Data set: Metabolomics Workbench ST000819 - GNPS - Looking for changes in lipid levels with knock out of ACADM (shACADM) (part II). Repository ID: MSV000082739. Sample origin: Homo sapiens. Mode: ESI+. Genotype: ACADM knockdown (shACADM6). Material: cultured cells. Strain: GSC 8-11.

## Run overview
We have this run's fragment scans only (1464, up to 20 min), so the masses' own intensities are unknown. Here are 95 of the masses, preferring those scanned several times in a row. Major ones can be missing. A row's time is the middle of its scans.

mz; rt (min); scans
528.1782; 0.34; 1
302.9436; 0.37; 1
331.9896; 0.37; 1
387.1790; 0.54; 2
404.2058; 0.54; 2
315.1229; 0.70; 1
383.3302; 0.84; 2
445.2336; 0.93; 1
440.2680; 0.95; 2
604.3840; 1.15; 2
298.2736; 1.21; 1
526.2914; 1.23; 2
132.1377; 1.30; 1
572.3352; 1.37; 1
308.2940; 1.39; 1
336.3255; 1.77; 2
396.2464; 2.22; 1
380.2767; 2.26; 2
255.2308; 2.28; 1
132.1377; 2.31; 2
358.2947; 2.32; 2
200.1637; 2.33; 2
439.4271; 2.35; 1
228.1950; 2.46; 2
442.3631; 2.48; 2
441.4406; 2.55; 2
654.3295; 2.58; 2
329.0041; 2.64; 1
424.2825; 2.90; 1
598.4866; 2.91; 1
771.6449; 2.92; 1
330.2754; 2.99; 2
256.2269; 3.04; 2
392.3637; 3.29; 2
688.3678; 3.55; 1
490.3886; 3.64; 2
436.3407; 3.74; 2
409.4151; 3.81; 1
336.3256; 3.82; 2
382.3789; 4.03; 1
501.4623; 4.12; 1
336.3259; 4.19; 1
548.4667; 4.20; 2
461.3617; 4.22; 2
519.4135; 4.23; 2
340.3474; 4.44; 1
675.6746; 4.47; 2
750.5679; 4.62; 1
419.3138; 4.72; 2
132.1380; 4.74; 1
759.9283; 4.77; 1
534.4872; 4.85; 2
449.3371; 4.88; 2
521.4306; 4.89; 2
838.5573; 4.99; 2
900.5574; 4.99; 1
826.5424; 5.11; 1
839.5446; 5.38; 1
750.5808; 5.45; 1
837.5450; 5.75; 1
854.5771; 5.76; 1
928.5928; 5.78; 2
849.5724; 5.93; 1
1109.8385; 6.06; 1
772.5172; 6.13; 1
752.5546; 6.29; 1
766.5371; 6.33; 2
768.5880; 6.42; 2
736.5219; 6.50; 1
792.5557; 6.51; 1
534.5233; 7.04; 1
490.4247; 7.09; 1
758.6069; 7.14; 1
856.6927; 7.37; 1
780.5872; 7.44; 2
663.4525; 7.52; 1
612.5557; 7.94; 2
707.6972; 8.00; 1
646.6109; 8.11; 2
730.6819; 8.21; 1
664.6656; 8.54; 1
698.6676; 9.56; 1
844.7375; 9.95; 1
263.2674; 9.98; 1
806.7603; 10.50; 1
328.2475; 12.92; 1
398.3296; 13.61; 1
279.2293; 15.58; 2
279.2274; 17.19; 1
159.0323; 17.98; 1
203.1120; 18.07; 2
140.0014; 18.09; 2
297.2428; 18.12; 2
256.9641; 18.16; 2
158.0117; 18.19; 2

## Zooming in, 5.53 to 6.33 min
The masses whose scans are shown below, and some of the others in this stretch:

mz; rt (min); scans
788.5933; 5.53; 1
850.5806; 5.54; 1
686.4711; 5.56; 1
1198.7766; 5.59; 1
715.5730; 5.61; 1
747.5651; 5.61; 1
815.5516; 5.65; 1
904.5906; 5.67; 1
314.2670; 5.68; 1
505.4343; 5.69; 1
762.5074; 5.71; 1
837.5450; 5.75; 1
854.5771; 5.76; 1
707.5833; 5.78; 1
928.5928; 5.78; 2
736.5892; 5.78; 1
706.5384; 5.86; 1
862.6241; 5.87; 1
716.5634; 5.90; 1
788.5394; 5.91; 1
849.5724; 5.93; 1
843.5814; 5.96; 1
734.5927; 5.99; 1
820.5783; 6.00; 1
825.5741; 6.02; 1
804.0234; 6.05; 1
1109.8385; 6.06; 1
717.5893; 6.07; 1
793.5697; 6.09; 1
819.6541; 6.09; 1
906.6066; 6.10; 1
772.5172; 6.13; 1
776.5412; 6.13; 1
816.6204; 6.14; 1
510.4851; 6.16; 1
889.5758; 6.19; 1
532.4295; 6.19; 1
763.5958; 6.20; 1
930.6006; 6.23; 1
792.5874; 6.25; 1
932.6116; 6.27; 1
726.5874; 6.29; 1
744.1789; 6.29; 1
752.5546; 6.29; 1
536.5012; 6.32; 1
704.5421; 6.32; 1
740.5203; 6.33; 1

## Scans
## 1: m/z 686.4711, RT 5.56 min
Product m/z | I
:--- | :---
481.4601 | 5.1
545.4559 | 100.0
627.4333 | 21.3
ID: Tentatively the lipid PE 30:0 (C35H70NO8P, [M+Na]+). Estimated probability 0.61.
Fragment ions:
481.4601: C31H61O3+

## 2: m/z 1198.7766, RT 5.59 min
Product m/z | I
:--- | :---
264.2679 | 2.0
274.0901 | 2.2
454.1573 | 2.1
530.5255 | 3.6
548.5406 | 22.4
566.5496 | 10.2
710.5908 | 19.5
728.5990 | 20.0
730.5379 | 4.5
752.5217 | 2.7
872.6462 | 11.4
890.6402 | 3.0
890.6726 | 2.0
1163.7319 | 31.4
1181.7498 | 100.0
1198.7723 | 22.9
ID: C59H112N3O21+; most likely C59H108N2O21 as [M+NH4]+. No structure assigned. Estimated probability 0.90.
Structure candidates for C59H108N2O21 [M+NH4]+, most likely first:
0.28 GM3 d18:1/18:0, CCCCCCCCCCCCCC=CC(O)C(COC1OC(CO)C(OC2OC(CO)C(O)C(OC3(C(=O)O)CC(O)C(NC(C)=O)C(C(O)C(O)CO)O3)C2O)C(O)C1O)NC(=O)CCCCCCCCCCCCCCCCC
0.09 GM3 d20:0/16:1, CCCCCCCCCC=CCCCCC(=O)NC(COC1OC(CO)C(OC2OC(CO)C(O)C(OC3(C(=O)O)CC(O)C(NC(C)=O)C(C(O)C(O)CO)O3)C2O)C(O)C1O)C(O)CCCCCCCCCCCCCCCCC
0.05 CCCCCCCCCCCCCC=CC(O)C(COC1OC(CO)C(OC2OC(COC3(C(=O)O)CC(O)C(NC(C)=O)C(C(O)C(O)CO)O3)C(O)C(O)C2O)C(O)C1O)NC(=O)CCCCCCCCCCCCCCCCC
0.04 CCCCCCCCCCCCCC=CC(O)C(COC1OC(CO)C(OC2OC(CO)C(O)C(OC3C(C(=O)O)OC(C(O)C(O)CO)C(NC(C)=O)C3O)C2O)C(O)C1O)NC(=O)CCCCCCCCCCCCCCCCC
0.54 not listed
Fragment ions:
1198.7723: C59H112N3O21+ (precursor)
1181.7498: C59H109N2O21+ (NH3 lost)
1163.7319: C59H107N2O20+ (H2O + NH3 lost)
730.5379: C35H76N3O12+
728.5990: C42H82NO8+

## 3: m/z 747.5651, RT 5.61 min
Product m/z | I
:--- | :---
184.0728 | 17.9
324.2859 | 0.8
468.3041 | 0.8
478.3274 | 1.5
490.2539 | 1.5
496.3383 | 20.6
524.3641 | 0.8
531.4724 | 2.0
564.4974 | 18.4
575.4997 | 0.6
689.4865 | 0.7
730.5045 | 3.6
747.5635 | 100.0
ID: Tentatively the lipid PC 32:2 (C40H76NO8P, [M+NH4]+). Another ion of the same compound would help confirm this. Estimated probability 0.58.
Fragment ions:
747.5635: C40H80N2O8P+ (precursor)
564.4974: C35H66NO4+
531.4724: C30H63N2O5+
496.3383: C24H51NO7P+
478.3274: C24H49NO6P+
184.0728: C5H15NO4P+

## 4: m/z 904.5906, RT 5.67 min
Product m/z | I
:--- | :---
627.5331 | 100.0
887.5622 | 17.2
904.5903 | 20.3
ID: C47H87NO13P+; most likely C47H83O13P as [M+NH4]+. No structure assigned. Estimated probability 1.00. Likely class: Glycerophospholipids.
Fragment ions:
904.5903: C47H87NO13P+ (precursor)
887.5622: C47H84O13P+ (NH3 lost)
627.5331: C41H71O4+

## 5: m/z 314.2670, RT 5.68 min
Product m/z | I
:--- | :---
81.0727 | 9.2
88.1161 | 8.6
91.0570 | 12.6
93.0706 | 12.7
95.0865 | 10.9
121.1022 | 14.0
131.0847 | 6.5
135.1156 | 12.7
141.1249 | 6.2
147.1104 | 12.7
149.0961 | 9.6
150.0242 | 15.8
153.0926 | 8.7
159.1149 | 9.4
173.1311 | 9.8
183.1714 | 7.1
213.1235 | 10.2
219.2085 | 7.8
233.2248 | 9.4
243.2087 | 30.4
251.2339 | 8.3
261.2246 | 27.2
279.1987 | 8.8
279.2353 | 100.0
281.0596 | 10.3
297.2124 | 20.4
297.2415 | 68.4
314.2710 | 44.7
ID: Neutral losses: NH3 to 297.2415. Fragments with one fitting formula: 95.0865 C7H11+, 93.0706 C7H9+.

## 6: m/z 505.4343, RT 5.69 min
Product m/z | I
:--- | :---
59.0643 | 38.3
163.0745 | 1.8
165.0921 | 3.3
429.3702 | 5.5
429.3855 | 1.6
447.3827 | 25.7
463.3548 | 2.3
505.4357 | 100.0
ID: Tentative composition C31H57N2O3+. Another ion of the same compound would help confirm this.

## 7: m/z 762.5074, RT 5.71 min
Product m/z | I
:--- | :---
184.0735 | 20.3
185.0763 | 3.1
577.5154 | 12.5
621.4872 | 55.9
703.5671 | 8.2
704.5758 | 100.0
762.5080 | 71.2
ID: Composition C43H73NO8P+; not identified further.

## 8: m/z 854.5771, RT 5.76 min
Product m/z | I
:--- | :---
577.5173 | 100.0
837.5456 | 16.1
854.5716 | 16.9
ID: C43H85NO13P+; most likely C43H81O13P as [M+NH4]+. No structure assigned. Estimated probability 1.00.
Fragment ions:
854.5716: C43H85NO13P+ (precursor)
837.5456: C43H82O13P+ (NH3 lost)
577.5173: C37H69O4+

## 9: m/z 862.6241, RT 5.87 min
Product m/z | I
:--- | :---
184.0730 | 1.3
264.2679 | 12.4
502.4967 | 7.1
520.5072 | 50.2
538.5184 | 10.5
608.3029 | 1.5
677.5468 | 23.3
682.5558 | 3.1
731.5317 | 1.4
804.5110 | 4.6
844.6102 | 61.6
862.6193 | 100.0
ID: Tentatively the lipid Hex2Cer 34:1;O2 (C46H87NO13, [M+H]+). Estimated probability 0.65.
Fragment ions:
862.6193: C46H88NO13+ (precursor)
844.6102: C46H86NO12+ (H2O lost)
538.5184: C34H68NO3+
520.5072: C34H66NO2+
502.4967: C34H64NO+
264.2679: C18H34N+

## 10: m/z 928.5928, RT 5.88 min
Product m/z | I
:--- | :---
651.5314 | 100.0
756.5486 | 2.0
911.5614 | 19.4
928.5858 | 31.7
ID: phosphatidylinositol; PI 40:6; C49H83O13P; [M+NH4]+.
Fragment ions:
928.5858: C49H87NO13P+ (precursor)
911.5614: C49H84O13P+ (NH3 lost)

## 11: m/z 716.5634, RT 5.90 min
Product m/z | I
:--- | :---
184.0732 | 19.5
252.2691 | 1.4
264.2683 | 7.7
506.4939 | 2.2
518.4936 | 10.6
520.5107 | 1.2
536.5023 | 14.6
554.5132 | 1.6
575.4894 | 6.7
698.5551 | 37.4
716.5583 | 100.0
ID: Neutral losses: H2O to 698.5551, C6H12O6 to 536.5023.

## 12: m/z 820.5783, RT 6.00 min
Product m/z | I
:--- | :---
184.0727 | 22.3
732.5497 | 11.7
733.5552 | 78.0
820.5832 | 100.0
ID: Tentative composition C47H83NO8P+.

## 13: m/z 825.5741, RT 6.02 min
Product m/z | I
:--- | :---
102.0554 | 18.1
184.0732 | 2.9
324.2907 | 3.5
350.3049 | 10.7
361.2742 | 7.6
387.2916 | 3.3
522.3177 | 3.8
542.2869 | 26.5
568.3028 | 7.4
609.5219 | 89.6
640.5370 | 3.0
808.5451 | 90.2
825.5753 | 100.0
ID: Neutral losses: NH3 to 808.5451. Fragments with one fitting formula: 102.0554 C4H8NO2+.

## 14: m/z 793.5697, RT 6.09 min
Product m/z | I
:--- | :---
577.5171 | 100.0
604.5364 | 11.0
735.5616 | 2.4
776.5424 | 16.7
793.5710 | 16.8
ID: Tentative composition C41H82N2O10P+. Another ion of the same compound would help confirm this. Estimated probability 0.68.
Fragment ions:
793.5710: C41H82N2O10P+ (precursor)
776.5424: C41H79NO10P+ (NH3 lost)

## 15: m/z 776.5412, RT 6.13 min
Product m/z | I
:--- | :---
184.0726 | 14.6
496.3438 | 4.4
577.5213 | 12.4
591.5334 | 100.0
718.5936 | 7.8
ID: Level 3: PS 35:1 | C41H78NO10P | [M+H]+.
Fragment ions:
591.5334: C38H71O4+

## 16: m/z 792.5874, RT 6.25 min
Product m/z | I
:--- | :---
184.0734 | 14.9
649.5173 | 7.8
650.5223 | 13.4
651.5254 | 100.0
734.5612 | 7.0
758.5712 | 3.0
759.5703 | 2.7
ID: C46H83NO7P+; most likely C46H82NO7P as [M+H]+. No structure assigned. Estimated probability 0.82.
Fragment ions:
184.0734: C5H15NO4P+

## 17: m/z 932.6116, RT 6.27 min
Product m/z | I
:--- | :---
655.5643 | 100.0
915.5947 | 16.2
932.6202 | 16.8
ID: Probably PI 40:5, C49H85O13P, as [M+NH4]+. The selected precursor is its M+2 isotope peak. Estimated probability 0.71.

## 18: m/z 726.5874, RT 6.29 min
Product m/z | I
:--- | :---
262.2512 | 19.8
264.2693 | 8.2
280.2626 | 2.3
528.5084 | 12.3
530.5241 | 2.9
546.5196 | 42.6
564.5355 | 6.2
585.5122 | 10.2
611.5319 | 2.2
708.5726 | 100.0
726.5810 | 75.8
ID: Probably HexCer 36:2;O2, C42H79NO8, as [M+H]+. Estimated probability 0.72.
Fragment ions:
726.5810: C42H80NO8+ (precursor)
708.5726: C42H78NO7+ (H2O lost)
585.5122: C35H69O6+
564.5355: C36H70NO3+
264.2693: C18H34N+
262.2512: C18H32N+

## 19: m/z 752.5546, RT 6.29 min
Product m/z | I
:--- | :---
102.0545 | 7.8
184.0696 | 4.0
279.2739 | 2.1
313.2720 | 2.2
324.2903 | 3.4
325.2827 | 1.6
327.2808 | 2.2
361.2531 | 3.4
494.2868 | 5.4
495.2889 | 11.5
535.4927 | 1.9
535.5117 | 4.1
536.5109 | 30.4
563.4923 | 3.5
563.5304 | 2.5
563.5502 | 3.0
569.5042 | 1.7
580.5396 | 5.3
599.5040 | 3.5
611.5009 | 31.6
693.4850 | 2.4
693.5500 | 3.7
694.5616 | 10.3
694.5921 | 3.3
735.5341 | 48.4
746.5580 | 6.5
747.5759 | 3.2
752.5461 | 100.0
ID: Fragments with one fitting formula: 102.0545 C4H8NO2+. Candidate ion formulas, none certain: C45H74N3O6+, score 0.29.

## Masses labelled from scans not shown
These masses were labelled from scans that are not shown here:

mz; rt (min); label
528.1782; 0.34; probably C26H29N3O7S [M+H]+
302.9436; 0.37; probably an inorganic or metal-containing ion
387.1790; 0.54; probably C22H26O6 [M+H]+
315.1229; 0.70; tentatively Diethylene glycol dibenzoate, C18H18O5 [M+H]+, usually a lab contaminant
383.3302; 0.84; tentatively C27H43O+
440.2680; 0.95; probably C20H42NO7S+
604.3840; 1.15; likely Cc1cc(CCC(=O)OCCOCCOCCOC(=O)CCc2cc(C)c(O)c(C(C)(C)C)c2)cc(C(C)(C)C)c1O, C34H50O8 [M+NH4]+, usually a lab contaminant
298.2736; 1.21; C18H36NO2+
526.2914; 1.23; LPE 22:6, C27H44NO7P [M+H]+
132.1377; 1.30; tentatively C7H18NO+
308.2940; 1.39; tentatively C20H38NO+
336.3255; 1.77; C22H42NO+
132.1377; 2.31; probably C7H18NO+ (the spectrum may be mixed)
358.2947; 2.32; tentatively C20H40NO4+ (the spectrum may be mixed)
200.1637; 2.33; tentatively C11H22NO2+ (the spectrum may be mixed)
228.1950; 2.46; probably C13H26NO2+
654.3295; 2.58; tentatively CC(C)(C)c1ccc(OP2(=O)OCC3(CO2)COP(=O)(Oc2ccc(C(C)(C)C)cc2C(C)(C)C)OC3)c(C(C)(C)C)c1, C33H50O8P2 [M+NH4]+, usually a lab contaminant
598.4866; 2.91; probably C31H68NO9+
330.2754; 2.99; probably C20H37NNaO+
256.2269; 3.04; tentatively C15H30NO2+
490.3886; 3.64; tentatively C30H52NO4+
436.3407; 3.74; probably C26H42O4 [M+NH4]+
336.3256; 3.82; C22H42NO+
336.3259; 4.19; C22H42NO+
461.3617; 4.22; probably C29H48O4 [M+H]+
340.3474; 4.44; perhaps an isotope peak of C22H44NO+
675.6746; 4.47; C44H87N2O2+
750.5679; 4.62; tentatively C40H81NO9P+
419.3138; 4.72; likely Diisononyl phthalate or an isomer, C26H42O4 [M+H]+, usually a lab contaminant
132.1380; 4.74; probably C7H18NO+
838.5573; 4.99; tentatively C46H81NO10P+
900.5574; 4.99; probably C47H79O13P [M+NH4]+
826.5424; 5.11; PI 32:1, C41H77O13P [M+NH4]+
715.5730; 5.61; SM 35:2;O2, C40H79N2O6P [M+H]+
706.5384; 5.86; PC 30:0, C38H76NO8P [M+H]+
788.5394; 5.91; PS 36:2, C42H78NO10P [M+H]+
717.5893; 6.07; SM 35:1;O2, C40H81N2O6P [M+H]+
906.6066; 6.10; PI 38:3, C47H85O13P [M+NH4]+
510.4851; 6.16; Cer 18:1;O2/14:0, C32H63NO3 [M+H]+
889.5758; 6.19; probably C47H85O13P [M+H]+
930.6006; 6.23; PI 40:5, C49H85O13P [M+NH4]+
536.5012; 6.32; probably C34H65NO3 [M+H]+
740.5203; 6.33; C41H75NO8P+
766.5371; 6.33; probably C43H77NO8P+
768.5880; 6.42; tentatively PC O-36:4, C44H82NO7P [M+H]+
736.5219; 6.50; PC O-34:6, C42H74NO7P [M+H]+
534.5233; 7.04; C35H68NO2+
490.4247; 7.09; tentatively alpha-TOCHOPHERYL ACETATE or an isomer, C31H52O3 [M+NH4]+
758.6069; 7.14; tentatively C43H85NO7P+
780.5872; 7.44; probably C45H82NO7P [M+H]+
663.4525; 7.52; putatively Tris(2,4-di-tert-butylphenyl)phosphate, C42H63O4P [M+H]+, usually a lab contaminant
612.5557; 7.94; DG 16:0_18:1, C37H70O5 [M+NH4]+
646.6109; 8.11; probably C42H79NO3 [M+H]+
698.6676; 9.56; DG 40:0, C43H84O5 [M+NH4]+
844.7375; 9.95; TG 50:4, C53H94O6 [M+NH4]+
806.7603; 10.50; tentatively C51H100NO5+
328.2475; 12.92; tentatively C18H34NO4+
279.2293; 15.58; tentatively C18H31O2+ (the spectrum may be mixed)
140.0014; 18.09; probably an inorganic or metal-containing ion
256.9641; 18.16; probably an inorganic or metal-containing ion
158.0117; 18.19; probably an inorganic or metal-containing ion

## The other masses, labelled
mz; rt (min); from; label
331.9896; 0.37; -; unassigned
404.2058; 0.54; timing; probably [M+NH4]+ of the molecule that gives 387.1790 (C22H26O6)
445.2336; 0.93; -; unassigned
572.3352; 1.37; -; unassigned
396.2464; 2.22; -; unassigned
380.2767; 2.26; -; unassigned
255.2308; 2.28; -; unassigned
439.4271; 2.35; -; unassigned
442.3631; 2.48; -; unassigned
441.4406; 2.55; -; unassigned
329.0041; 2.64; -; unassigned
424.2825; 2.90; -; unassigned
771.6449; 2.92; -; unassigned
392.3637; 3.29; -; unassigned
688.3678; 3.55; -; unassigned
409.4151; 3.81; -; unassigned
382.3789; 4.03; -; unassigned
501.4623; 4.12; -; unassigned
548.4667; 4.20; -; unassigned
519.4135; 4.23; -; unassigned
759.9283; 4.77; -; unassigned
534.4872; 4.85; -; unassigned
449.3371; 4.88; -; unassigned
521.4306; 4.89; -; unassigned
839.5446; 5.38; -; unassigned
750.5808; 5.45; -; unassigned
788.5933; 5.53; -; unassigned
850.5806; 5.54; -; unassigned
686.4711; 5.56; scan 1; tentatively PE 30:0, C35H70NO8P [M+Na]+
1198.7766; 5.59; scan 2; probably C59H108N2O21 [M+NH4]+
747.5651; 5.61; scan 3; tentatively PC 32:2, C40H76NO8P [M+NH4]+
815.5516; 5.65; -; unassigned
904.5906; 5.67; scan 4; probably C47H83O13P [M+NH4]+
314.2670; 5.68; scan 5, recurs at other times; unassigned (perhaps background, or a peak's tail)
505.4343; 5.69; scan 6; tentatively C31H57N2O3+
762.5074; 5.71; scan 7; probably C43H73NO8P+
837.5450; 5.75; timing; probably [M+H]+ of the molecule that gives 854.5771 (C43H81O13P)
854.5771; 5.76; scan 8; probably C43H81O13P [M+NH4]+
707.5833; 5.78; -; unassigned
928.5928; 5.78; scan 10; PI 40:6, C49H83O13P [M+NH4]+
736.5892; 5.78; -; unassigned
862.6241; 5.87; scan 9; tentatively Hex2Cer 34:1;O2, C46H87NO13 [M+H]+
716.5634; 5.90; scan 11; unassigned
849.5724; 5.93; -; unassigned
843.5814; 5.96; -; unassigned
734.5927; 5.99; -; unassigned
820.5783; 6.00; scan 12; tentatively C47H83NO8P+
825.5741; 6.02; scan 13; unassigned
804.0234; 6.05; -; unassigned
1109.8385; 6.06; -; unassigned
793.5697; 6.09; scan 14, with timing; probably [M+NH4]+ of the molecule that gives 776.5412 (PS 35:1)
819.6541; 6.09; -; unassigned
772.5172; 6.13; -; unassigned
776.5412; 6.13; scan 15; PS 35:1, C41H78NO10P [M+H]+
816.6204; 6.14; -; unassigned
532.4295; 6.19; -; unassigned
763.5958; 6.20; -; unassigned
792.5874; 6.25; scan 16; probably C46H82NO7P [M+H]+
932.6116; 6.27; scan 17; perhaps an isotope peak of C49H89NO13P+
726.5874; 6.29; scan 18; likely HexCer 36:2;O2, C42H79NO8 [M+H]+
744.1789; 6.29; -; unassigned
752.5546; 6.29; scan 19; unassigned
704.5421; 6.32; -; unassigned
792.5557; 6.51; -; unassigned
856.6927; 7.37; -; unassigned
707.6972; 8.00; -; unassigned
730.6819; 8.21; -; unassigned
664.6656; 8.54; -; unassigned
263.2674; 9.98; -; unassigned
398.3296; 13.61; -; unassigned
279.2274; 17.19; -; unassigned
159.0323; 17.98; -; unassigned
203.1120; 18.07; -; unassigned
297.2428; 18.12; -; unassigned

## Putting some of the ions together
- At 0.54 min, 2 masses probably come from one molecule, C22H26O6: 387.1790 [M+H]+ and 404.2058 [M+NH4]+.
- At 5.76 min, 2 masses probably come from one molecule, C43H81O13P: 854.5771 [M+NH4]+ and 837.5450 [M+H]+.
- At 6.13 min, 2 masses probably come from one molecule, PS 35:1 (C41H78NO10P): 776.5412 [M+H]+ and 793.5697 [M+NH4]+.